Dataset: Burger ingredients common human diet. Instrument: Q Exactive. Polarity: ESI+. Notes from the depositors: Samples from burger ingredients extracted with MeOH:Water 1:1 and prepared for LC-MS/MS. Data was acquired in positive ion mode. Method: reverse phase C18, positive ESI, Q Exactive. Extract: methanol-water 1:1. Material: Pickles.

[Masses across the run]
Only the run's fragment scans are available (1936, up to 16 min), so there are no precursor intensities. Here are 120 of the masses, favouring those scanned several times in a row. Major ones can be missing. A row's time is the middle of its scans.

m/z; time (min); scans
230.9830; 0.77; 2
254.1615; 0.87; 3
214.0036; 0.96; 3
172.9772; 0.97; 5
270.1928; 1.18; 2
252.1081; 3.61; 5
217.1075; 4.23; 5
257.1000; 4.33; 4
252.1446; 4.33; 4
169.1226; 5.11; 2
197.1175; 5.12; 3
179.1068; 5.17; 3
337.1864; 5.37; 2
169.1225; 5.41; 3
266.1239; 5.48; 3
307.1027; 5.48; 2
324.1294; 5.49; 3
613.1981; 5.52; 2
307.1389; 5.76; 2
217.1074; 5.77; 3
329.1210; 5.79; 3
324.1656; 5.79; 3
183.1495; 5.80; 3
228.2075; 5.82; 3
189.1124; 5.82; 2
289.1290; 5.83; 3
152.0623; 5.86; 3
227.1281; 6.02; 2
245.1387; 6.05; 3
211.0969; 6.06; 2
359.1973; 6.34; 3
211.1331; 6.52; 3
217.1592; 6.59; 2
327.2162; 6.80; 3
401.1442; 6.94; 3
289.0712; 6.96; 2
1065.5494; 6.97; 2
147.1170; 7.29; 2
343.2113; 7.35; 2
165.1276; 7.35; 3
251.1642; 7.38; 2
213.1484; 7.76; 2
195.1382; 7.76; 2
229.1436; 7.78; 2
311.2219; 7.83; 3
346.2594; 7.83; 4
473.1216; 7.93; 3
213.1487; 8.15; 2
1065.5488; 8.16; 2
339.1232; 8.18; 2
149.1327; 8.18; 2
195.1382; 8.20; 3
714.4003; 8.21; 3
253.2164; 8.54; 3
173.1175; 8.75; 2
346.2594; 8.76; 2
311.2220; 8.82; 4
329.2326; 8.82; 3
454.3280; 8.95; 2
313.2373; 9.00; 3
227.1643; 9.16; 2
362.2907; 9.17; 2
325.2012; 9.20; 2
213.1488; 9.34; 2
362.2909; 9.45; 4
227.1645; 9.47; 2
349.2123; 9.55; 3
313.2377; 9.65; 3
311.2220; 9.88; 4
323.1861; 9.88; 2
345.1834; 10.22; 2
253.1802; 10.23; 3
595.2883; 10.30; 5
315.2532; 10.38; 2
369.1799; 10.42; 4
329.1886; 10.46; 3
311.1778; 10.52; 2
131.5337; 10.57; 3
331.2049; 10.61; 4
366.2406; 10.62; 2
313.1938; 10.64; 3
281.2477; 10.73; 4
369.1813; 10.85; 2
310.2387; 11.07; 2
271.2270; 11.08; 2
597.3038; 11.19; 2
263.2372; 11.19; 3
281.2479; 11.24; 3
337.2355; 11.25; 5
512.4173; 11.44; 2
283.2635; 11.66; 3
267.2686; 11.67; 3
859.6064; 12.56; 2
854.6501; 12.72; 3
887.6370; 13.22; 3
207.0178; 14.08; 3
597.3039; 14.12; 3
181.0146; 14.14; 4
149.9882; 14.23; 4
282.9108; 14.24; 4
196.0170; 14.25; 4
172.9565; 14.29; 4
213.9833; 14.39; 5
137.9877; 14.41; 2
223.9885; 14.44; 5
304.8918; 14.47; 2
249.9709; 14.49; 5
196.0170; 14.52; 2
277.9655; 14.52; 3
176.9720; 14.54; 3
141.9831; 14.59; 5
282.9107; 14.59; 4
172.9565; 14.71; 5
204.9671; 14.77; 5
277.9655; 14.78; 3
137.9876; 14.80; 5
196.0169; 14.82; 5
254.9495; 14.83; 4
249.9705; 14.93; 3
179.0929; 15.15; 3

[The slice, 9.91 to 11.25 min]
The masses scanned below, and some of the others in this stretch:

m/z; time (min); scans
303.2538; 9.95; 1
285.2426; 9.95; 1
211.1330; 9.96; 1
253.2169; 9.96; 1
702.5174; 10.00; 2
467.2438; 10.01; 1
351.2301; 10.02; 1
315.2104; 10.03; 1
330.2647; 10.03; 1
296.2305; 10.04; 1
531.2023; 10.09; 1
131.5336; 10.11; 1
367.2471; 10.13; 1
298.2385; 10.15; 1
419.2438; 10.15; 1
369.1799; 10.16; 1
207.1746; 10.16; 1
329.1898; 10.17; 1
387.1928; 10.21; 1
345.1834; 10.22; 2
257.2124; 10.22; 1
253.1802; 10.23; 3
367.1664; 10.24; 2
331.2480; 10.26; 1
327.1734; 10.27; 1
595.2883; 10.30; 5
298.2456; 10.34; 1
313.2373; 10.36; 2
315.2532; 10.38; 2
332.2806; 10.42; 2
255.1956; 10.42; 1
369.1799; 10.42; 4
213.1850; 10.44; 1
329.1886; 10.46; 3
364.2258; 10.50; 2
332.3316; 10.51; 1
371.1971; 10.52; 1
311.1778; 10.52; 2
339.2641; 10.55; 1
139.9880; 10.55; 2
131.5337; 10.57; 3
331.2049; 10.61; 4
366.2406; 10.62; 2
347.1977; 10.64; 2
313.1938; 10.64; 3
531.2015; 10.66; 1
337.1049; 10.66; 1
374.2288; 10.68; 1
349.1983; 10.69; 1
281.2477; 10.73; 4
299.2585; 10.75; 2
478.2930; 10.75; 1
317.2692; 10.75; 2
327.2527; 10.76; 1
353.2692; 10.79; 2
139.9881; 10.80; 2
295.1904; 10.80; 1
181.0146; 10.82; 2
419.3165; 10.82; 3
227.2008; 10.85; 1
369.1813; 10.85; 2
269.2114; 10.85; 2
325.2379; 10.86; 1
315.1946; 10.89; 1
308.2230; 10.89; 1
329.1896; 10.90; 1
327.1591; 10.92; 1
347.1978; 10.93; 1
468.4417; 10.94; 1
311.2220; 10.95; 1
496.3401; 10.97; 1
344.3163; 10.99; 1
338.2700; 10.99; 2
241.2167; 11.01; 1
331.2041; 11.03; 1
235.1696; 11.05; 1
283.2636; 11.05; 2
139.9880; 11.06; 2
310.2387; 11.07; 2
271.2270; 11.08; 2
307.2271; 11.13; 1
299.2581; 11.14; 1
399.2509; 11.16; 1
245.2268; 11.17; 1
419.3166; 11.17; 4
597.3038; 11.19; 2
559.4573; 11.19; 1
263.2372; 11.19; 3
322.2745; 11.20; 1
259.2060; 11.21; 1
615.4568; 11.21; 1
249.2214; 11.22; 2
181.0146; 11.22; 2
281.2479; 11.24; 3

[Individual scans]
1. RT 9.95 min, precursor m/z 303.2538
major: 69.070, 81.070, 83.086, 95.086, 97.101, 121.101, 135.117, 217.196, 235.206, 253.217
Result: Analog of Nephrosteranic acid (CCCCCCCCCCCC1OC(=O)C(C)C1C(=O)O); mass difference +4.0313, +H4. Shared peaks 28, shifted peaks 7. Likely C17H34O4, observed as [M+H]+. Most simply four more hydrogens, position undetermined. The scaffold is a hypothesis.
Fragment ions:
  m/z 69.070 C5H9+
  m/z 81.070 C6H9+
  m/z 83.086 C6H11+
  m/z 95.086 C7H11+
  m/z 97.101 C7H13+
  m/z 135.117 C10H15+
  m/z 217.196 C16H25+
  m/z 235.206 C16H27O+

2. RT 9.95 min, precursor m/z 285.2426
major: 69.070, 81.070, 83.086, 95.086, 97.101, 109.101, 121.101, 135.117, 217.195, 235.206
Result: Appears at about the same time as scan 1, and the two masses fit one molecule, C17H34O4, as [M+H]+ there and [M+H-H2O]+ here. The ion is then C17H33O3+.
Fragment ions:
  m/z 69.070 C5H9+
  m/z 81.070 C6H9+
  m/z 83.086 C6H11+
  m/z 95.086 C7H11+
  m/z 97.101 C7H13+
  m/z 109.101 C8H13+
  m/z 135.117 C10H15+
  m/z 217.195 C16H25+
  m/z 235.206 C16H27O+

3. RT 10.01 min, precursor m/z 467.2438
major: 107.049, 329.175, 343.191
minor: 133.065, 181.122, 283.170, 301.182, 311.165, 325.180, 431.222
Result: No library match. Candidate ion formulas, none certain: C28H35O6+ 0.80. Under C28H35O6+: peaks explained: 431.222 C28H31O4+, 343.191 C21H27O4+, 329.175 C20H25O4+, 325.180 C21H25O3+, 311.165 C20H23O3+, 283.170 C19H23O2+, 181.122 C11H17O2+, 133.065 C9H9O+, 107.049 C7H7O+.

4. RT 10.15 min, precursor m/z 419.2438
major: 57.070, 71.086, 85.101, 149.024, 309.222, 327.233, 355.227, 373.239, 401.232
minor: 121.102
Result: Ion formula C24H35O6+; adduct and structure open. (p = 0.90).
Fragment ions:
  m/z 57.070 C4H9+
  m/z 71.086 C5H11+
  m/z 85.101 C6H13+
  m/z 149.024 C8H5O3+
  m/z 309.222 C22H29O+
  m/z 327.233 C22H31O2+ loss of C2H4O4
  m/z 355.227 C23H31O3+ loss of CH2O2 + H2O
  m/z 373.239 C23H33O4+ loss of CH2O2
  m/z 401.232 C24H33O5+ loss of H2O

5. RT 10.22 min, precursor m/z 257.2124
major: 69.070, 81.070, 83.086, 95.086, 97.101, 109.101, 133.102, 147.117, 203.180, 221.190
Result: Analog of 16-hydroxypalmitic acid (O=C(O)CCCCCCCCCCCCCCCO); mass difference -16.0313, -CH4. (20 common, 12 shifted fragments) So [M+H]+ of C15H28O3. The link is tentative.
Fragment ions:
  m/z 69.070 C5H9+
  m/z 81.070 C6H9+
  m/z 83.086 C6H11+
  m/z 95.086 C7H11+
  m/z 97.101 C7H13+
  m/z 109.101 C8H13+
  m/z 203.180 C15H23+ loss of 3 H2O
  m/z 221.190 C15H25O+ loss of 2 H2O

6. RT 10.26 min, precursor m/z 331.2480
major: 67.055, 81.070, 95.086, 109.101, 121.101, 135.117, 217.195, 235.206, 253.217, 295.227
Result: Likely formula C18H34O5 ([M+H]+, ion C18H35O5+). (p = 0.99).
Fragment ions:
  m/z 67.055 C5H7+
  m/z 81.070 C6H9+
  m/z 95.086 C7H11+
  m/z 109.101 C8H13+
  m/z 135.117 C10H15+
  m/z 217.195 C16H25+
  m/z 235.206 C16H27O+
  m/z 253.217 C16H29O2+ loss of C2H6O3
  m/z 295.227 C18H31O3+ loss of 2 H2O

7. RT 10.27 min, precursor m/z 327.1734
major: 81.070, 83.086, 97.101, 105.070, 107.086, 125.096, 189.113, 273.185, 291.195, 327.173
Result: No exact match. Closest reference: FA 18:3;O2 ([M+H-H2O]+ 293.2111), shifted by +33.9610 (+Cl -H). (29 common, 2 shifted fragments) Ion formula C18H28ClO3+. The scaffold is a hypothesis.
Fragment ions:
  m/z 81.070 C6H9+
  m/z 83.086 C6H11+
  m/z 97.101 C7H13+
  m/z 105.070 C8H9+
  m/z 107.086 C8H11+
  m/z 125.096 C8H13O+
  m/z 327.173 precursor

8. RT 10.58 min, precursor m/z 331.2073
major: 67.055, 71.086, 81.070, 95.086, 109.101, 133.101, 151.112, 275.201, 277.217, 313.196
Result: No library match. Formula: undetermined. Precursor loses H2O to 313.196. Low-mass fragments fit 151.112 C10H15O+, 109.101 C8H13+, 95.086 C7H11+, 81.070 C6H9+, 71.086 C5H11+, 67.055 C5H7+.

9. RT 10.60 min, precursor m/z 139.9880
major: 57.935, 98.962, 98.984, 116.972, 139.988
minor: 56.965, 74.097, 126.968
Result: Likely inorganic or metal-containing ion. (p = 0.80)

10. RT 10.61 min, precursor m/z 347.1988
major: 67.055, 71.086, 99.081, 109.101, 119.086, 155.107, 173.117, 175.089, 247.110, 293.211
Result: Best ion formula, uncertain: C18H32ClO4+. This ion alone may not settle the call. (p = 0.72).
Fragment ions:
  m/z 67.055 C5H7+
  m/z 71.086 C5H11+
  m/z 99.081 C6H11O+
  m/z 109.101 C8H13+
  m/z 119.086 C9H11+
  m/z 155.107 C9H15O2+
  m/z 173.117 C9H17O3+
  m/z 175.089 C9H16ClO+
  m/z 247.110 C12H20ClO3+
  m/z 293.211 C18H29O3+

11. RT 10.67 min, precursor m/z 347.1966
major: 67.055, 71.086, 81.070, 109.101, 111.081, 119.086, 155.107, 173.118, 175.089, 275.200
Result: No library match. Candidate ion formulas, none certain: C19H27N2O4+ 0.28. Low-mass fragments fit 173.118 C9H17O3+, 155.107 C9H15O2+, 119.086 C9H11+, 111.081 C7H11O+, 109.101 C8H13+, 81.070 C6H9+, 71.086 C5H11+, 67.055 C5H7+.

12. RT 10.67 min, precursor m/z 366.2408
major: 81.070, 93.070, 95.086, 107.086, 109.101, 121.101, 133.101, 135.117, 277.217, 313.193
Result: Best ion formula, uncertain: C18H37ClNO4+. (p = 0.74).
Fragment ions:
  m/z 81.070 C6H9+
  m/z 93.070 C7H9+
  m/z 95.086 C7H11+
  m/z 107.086 C8H11+
  m/z 109.101 C8H13+
  m/z 135.117 C10H15+
  m/z 313.193 C18H30ClO2+ loss of 2 H2O + NH3

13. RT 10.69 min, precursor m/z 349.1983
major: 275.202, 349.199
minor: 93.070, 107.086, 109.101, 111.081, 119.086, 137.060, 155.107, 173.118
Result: Ion formula C18H30NaO5+; adduct and structure open. This ion alone may not settle the call. (p = 0.91).
Fragment ions:
  m/z 93.070 C7H9+
  m/z 107.086 C8H11+
  m/z 109.101 C8H13+
  m/z 111.081 C7H11O+
  m/z 119.086 C9H11+
  m/z 137.060 C8H9O2+
  m/z 155.107 C9H15O2+
  m/z 173.118 C9H17O3+
  m/z 275.202 C18H27O2+
  m/z 349.199 precursor

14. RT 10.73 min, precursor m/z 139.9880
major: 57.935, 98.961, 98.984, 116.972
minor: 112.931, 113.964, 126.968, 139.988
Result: Likely inorganic or metal-containing ion. (p = 0.80)

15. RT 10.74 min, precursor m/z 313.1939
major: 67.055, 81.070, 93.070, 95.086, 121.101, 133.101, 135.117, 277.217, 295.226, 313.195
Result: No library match. Formula: undetermined. Precursor loses HCl to 277.217. Low-mass fragments fit 135.117 C10H15+, 95.086 C7H11+, 93.070 C7H9+, 81.070 C6H9+, 67.055 C5H7+.

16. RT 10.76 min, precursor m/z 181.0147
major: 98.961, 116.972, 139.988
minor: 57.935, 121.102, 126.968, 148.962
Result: Likely inorganic or metal-containing ion. (p = 0.80)

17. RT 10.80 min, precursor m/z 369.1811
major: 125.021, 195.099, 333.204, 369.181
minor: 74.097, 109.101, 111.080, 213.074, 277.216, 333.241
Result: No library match. Formula: undetermined. Precursor loses HCl to 333.204. Low-mass fragments fit 111.080 C7H11O+, 109.101 C8H13+, 74.097 C4H12N+.

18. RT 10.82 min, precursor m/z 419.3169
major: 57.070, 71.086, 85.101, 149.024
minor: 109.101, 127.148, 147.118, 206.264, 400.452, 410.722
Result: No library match. Candidate ion formulas, none certain: C26H43O4+ 0.67. Under C26H43O4+: assigned product ions: 149.024 C8H5O3+, 85.101 C6H13+, 71.086 C5H11+, 57.070 C4H9+.

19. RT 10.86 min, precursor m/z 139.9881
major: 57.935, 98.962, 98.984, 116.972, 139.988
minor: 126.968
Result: Likely inorganic or metal-containing ion. (p = 0.80)

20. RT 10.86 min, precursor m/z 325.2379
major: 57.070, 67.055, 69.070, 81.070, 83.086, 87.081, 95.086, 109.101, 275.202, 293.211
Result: Ion formula C19H33O4+; adduct and structure open. (p = 1.00).
Fragment ions:
  m/z 57.070 C4H9+
  m/z 67.055 C5H7+
  m/z 69.070 C5H9+
  m/z 81.070 C6H9+
  m/z 83.086 C6H11+
  m/z 87.081 C5H11O+
  m/z 95.086 C7H11+
  m/z 109.101 C8H13+
  m/z 275.202 C18H27O2+
  m/z 293.211 C18H29O3+ loss of CH4O

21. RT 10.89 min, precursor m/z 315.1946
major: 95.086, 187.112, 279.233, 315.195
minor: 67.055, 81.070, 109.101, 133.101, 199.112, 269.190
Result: Likely formula C20H26O3 ([M+H]+, ion C20H27O3+). (p = 0.91).
Possible structures for C20H26O3 [M+H]+ (probability):
  CC(C)c1ccc2c(c1)C(=O)CC1C(C)(C(=O)O)CCCC21C, p=0.19
  CC(C)c1ccc2c(c1)C(=O)CC1C(C)(OC=O)CCCC21C, p=0.11
  CC(C)c1ccc2c(c1)CC(=O)C1C(C)(C(=O)O)CCCC21C, p=0.04
  CC(C)c1ccc2c(c1)C(=O)CC1(C)C(C(=O)O)CCCC21C, p=0.03
  something else, p=0.63
Fragment ions:
  m/z 67.055 C5H7+
  m/z 81.070 C6H9+
  m/z 95.086 C7H11+
  m/z 109.101 C8H13+
  m/z 187.112 C13H15O+
  m/z 199.112 C14H15O+
  m/z 269.190 C19H25O+ loss of CH2O2
  m/z 315.195 precursor

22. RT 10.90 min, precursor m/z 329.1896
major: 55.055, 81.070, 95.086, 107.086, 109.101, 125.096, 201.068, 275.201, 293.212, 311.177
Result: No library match. Formula: undetermined. Low-mass fragments fit 125.096 C8H13O+, 109.101 C8H13+, 107.086 C8H11+, 95.086 C7H11+, 81.070 C6H9+, 55.055 C4H7+.

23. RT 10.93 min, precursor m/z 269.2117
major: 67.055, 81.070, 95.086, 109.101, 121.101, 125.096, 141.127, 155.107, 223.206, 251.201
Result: A weak lead: FA 16:2;O, C16H28O3, [M+H]+. (p = 0.55).
Fragment ions:
  m/z 67.055 C5H7+
  m/z 81.070 C6H9+
  m/z 95.086 C7H11+
  m/z 109.101 C8H13+
  m/z 125.096 C8H13O+
  m/z 141.127 C9H17O+
  m/z 155.107 C9H15O2+
  m/z 223.206 C15H27O+ loss of CH2O2
  m/z 251.201 C16H27O2+ loss of H2O

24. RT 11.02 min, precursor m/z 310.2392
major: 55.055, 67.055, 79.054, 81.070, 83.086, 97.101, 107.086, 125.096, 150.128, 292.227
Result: Ion formula C18H32NO3+; adduct and structure open. (p = 1.00).
Fragment ions:
  m/z 55.055 C4H7+
  m/z 67.055 C5H7+
  m/z 79.054 C6H7+
  m/z 81.070 C6H9+
  m/z 83.086 C6H11+
  m/z 97.101 C7H13+
  m/z 107.086 C8H11+
  m/z 125.096 C8H13O+
  m/z 150.128 C10H16N+
  m/z 292.227 C18H30NO2+ loss of H2O

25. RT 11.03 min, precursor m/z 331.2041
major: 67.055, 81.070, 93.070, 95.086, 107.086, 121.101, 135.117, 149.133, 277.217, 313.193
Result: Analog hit: FA 18:2;O | [M+H]+ | delta +33.9610 | +Cl -H. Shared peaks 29, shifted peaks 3. Formula C18H31ClO3, [M+H]+. The formula is firmer than the structure.
Fragment ions:
  m/z 67.055 C5H7+
  m/z 81.070 C6H9+
  m/z 93.070 C7H9+
  m/z 95.086 C7H11+
  m/z 107.086 C8H11+
  m/z 135.117 C10H15+
  m/z 149.133 C11H17+
  m/z 313.193 C18H30ClO2+ loss of H2O

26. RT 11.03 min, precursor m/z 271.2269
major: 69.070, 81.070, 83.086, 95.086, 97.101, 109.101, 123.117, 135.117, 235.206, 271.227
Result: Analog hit: FA 16:1 | [M+H]+ | delta +15.9949 | +O. 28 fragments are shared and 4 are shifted. Likely C16H30O3, observed as [M+H]+. Most simply an extra oxygen (hydroxylated or oxidized form), position undetermined. The scaffold is a hypothesis.
Fragment ions:
  m/z 69.070 C5H9+
  m/z 81.070 C6H9+
  m/z 83.086 C6H11+
  m/z 95.086 C7H11+
  m/z 97.101 C7H13+
  m/z 109.101 C8H13+
  m/z 123.117 C9H15+
  m/z 135.117 C10H15+
  m/z 235.206 C16H27O+ loss of 2 H2O
  m/z 271.227 precursor

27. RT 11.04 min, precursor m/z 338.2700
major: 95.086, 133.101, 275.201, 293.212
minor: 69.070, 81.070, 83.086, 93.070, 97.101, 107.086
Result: Ion formula C20H36NO3+; adduct and structure open. (p = 0.99).
Fragment ions:
  m/z 69.070 C5H9+
  m/z 81.070 C6H9+
  m/z 83.086 C6H11+
  m/z 93.070 C7H9+
  m/z 95.086 C7H11+
  m/z 97.101 C7H13+
  m/z 107.086 C8H11+
  m/z 275.201 C18H27O2+
  m/z 293.212 C18H29O3+ loss of C2H7N

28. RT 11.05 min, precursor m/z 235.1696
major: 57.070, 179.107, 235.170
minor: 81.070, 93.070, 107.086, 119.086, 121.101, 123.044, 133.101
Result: Ion formula C15H23O2+; adduct and structure open. (p = 1.00).
Fragment ions:
  m/z 57.070 C4H9+
  m/z 81.070 C6H9+
  m/z 93.070 C7H9+
  m/z 107.086 C8H11+
  m/z 119.086 C9H11+
  m/z 123.044 C7H7O2+
  m/z 179.107 C11H15O2+ loss of C4H8
  m/z 235.170 precursor

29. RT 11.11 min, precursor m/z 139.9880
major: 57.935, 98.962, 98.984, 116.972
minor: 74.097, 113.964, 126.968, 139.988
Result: Likely inorganic or metal-containing ion. (p = 0.80)

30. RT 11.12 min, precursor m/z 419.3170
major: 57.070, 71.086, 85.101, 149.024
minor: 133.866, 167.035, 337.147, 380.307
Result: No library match. Candidate ion formulas, none certain: C26H43O4+ 0.54. Top candidate: [M+H]+ of C26H42O4. Under C26H43O4+: assigned ions: 149.024 C8H5O3+, 85.101 C6H13+, 71.086 C5H11+, 57.070 C4H9+.

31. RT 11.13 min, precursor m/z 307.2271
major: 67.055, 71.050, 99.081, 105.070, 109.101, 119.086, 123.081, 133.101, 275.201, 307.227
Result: Ion formula C19H31O3+; adduct and structure open. (p = 1.00).
Fragment ions:
  m/z 67.055 C5H7+
  m/z 71.050 C4H7O+
  m/z 99.081 C6H11O+
  m/z 105.070 C8H9+
  m/z 109.101 C8H13+
  m/z 119.086 C9H11+
  m/z 123.081 C8H11O+
  m/z 275.201 C18H27O2+ loss of CH4O
  m/z 307.227 precursor

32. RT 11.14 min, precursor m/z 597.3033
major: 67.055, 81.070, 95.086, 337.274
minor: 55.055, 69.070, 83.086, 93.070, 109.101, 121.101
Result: Probably LPI 18:2, C27H49O12P, as [M+H]+. (p = 0.84).
Fragment ions:
  m/z 55.055 C4H7+
  m/z 67.055 C5H7+
  m/z 69.070 C5H9+
  m/z 81.070 C6H9+
  m/z 83.086 C6H11+
  m/z 93.070 C7H9+
  m/z 95.086 C7H11+
  m/z 109.101 C8H13+
  m/z 337.274 C21H37O3+

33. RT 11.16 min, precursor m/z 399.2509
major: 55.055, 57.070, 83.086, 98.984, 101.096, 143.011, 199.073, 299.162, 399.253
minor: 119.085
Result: C18H39O7P, seen as [M+H]+; assigned to Tri(butoxyethyl)phosphate, CCCCOCCOP(=O)(OCCOCCCC)OCCOCCCC. (p = 0.97).
Possible structures for C18H39O7P [M+H]+ (probability):
  Tri(butoxyethyl)phosphate, CCCCOCCOP(=O)(OCCOCCCC)OCCOCCCC, p=0.97
  something else, p=0.03
Fragment ions:
  m/z 55.055 C4H7+
  m/z 57.070 C4H9+ (piece *CCCC)
  m/z 83.086 C6H11+
  m/z 98.984 H4O4P+
  m/z 101.096 C6H13O+ (piece *CCOCCCC)
  m/z 119.085 C9H11+
  m/z 143.011 C2H8O5P+
  m/z 199.073 C6H16O5P+
  m/z 299.162 C12H28O6P+ (piece *OP(=O)(OCCOCCCC)OCCOCCCC)
  m/z 399.253 precursor

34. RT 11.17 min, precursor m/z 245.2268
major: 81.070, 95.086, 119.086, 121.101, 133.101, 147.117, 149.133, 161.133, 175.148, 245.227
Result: Ion formula C18H29+; adduct and structure open. (p = 1.00).
Fragment ions:
  m/z 81.070 C6H9+
  m/z 95.086 C7H11+
  m/z 119.086 C9H11+
  m/z 147.117 C11H15+ loss of C7H14
  m/z 149.133 C11H17+ loss of C7H12
  m/z 161.133 C12H17+ loss of C6H12
  m/z 175.148 C13H19+ loss of C5H10
  m/z 245.227 precursor

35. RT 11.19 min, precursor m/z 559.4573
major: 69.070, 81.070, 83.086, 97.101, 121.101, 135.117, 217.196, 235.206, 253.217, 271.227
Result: Best ion formula, uncertain: C32H63O7+. (p = 0.53).
Possible structures for C32H62O7 [M+H]+ (probability):
  O=C(O)CCCCCCCCC(O)CCCCCCOC(=O)CCCCCCCCC(O)CCCCCCO, p=0.07
  O=C(O)CCCCCCCCC(CCCCCCO)OC(=O)CCCCCCCCC(O)CCCCCCO, p=0.06
  something else, p=0.87
Fragment ions:
  m/z 69.070 C5H9+
  m/z 81.070 C6H9+
  m/z 83.086 C6H11+
  m/z 97.101 C7H13+
  m/z 135.117 C10H15+
  m/z 217.196 C16H25+
  m/z 235.206 C16H27O+
  m/z 253.217 C16H29O2+
  m/z 271.227 C16H31O3+

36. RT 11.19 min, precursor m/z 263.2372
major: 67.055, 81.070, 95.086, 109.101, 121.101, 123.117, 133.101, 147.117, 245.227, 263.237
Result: Ion formula C18H31O+; adduct and structure open. (p = 1.00). Likely class: Fatty Acyls.
Fragment ions:
  m/z 67.055 C5H7+
  m/z 81.070 C6H9+
  m/z 95.086 C7H11+
  m/z 109.101 C8H13+
  m/z 123.117 C9H15+
  m/z 147.117 C11H15+
  m/z 245.227 C18H29+ loss of H2O
  m/z 263.237 precursor

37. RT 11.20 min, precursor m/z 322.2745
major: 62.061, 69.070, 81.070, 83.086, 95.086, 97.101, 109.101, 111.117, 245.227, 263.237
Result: Lipid: NAE 18:3 (C20H35NO2, [M+H]+).
Fragment ions:
  m/z 62.061 C2H8NO+
  m/z 69.070 C5H9+
  m/z 81.070 C6H9+
  m/z 83.086 C6H11+
  m/z 95.086 C7H11+
  m/z 97.101 C7H13+
  m/z 109.101 C8H13+
  m/z 111.117 C8H15+
  m/z 245.227 C18H29+ loss of C2H7NO2
  m/z 263.237 C18H31O+ loss of C2H5NO

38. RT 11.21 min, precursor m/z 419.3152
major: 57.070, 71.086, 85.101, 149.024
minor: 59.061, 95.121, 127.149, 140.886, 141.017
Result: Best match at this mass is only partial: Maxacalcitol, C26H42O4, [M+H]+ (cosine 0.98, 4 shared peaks). Candidate ion formulas, none certain: C26H43O4+ 0.62. Top candidate: [M+H]+ of C26H42O4. Under C26H43O4+: assigned ions: 149.024 C8H5O3+, 85.101 C6H13+, 71.086 C5H11+, 57.070 C4H9+.

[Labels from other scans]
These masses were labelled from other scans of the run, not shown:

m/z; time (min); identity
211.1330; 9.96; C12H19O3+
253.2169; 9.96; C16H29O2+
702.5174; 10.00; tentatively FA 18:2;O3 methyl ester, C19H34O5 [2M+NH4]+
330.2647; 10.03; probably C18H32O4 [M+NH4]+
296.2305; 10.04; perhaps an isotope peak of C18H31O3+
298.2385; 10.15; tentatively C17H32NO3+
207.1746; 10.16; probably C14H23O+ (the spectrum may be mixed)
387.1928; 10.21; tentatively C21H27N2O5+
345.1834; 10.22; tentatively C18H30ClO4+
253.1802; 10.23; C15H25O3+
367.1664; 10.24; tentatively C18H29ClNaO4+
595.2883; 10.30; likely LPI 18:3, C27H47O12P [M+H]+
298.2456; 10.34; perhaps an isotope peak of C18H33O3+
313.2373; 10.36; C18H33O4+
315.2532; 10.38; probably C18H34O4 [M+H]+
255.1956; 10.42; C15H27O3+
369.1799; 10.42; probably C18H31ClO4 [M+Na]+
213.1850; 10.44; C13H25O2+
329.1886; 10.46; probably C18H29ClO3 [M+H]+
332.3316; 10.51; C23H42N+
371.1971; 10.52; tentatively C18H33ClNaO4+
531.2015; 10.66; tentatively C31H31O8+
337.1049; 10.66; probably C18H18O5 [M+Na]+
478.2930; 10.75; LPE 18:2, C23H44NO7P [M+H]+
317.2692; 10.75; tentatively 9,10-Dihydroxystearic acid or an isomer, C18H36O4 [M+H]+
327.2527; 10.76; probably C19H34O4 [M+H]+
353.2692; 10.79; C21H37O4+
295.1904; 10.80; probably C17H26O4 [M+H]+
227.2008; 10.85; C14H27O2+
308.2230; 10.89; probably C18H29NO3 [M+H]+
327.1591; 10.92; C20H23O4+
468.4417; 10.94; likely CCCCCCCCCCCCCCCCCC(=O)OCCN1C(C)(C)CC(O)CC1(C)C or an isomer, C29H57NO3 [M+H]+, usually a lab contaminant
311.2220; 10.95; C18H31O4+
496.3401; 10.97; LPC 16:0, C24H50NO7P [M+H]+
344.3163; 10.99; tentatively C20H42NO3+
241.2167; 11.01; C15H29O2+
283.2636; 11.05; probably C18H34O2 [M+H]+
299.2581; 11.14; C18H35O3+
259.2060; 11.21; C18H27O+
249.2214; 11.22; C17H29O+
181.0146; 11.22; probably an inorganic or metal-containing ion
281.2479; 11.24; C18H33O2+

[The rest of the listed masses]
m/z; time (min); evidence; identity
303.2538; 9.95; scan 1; probably C17H34O4 [M+H]+
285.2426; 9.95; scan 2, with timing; probably [M+H-H2O]+ of the molecule that gives 303.2538 (C17H34O4)
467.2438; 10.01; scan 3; unknown
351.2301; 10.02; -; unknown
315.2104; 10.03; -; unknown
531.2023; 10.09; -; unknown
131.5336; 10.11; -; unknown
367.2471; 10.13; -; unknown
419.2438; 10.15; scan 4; C24H35O6+
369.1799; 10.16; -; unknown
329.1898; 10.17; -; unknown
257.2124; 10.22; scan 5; probably C15H28O3 [M+H]+
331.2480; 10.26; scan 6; probably C18H34O5 [M+H]+
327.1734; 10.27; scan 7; C18H28ClO3+
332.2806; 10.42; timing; probably [M+NH4]+ of the molecule that gives 315.2532 (C18H34O4)
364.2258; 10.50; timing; probably [M+NH4]+ of the molecule that gives 369.1799 (C18H31ClO4)
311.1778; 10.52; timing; probably [M+H-H2O]+ of the molecule that gives 329.1886 (C18H29ClO3)
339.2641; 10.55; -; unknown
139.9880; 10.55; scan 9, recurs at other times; probably an inorganic or metal-containing ion (perhaps background, or a peak's tail)
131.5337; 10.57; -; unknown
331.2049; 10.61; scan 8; unknown
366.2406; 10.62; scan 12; tentatively C18H37ClNO4+
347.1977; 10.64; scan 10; tentatively C18H32ClO4+
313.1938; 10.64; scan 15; unknown
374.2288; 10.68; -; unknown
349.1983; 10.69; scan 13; probably C18H30NaO5+
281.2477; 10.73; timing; probably [M+H-2H2O]+ of the molecule that gives 317.2692 (tentatively 9,10-Dihydroxystearic acid or an isomer)
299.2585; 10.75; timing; probably [M+H-H2O]+ of the molecule that gives 317.2692 (tentatively 9,10-Dihydroxystearic acid or an isomer)
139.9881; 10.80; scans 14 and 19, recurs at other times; probably an inorganic or metal-containing ion (perhaps background, or a peak's tail)
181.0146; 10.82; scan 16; probably an inorganic or metal-containing ion
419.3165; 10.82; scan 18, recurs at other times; unknown (perhaps background, or a peak's tail)
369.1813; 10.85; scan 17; unknown
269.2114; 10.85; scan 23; tentatively FA 16:2;O, C16H28O3 [M+H]+
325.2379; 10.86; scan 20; C19H33O4+
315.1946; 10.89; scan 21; probably C20H26O3 [M+H]+
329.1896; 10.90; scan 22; unknown
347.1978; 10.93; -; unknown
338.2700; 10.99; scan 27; C20H36NO3+
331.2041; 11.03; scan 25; probably C18H31ClO3 [M+H]+
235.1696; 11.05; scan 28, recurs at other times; C15H23O2+ (perhaps background, or a peak's tail)
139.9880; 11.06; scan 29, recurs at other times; probably an inorganic or metal-containing ion (perhaps background, or a peak's tail)
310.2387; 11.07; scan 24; C18H32NO3+
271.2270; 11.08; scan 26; probably C16H30O3 [M+H]+
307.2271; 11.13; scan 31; C19H31O3+
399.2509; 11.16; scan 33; Tri(butoxyethyl)phosphate, C18H39O7P [M+H]+, usually a lab contaminant
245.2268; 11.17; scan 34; C18H29+
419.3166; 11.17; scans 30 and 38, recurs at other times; unknown (perhaps background, or a peak's tail)
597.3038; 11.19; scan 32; likely LPI 18:2, C27H49O12P [M+H]+
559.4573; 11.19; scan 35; tentatively C32H63O7+
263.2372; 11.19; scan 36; C18H31O+
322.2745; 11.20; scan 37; NAE 18:3, C20H35NO2 [M+H]+
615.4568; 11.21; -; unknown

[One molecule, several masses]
- At 9.95 min, 2 masses probably come from one molecule, C17H34O4: 303.2538 [M+H]+ and 285.2426 [M+H-H2O]+.
- At 10.38 min, 2 masses probably come from one molecule, C18H34O4: 315.2532 [M+H]+ and 332.2806 [M+NH4]+.
- At 10.42 min, 2 masses probably come from one molecule, C18H31ClO4: 369.1799 [M+Na]+ and 364.2258 [M+NH4]+.
- At 10.46 min, 2 masses probably come from one molecule, C18H29ClO3: 329.1886 [M+H]+ and 311.1778 [M+H-H2O]+.
- At 10.75 min, 3 masses probably come from one molecule, tentatively 9,10-Dihydroxystearic acid or an isomer (C18H36O4): 317.2692 [M+H]+, 299.2585 [M+H-H2O]+ and 281.2477 [M+H-2H2O]+.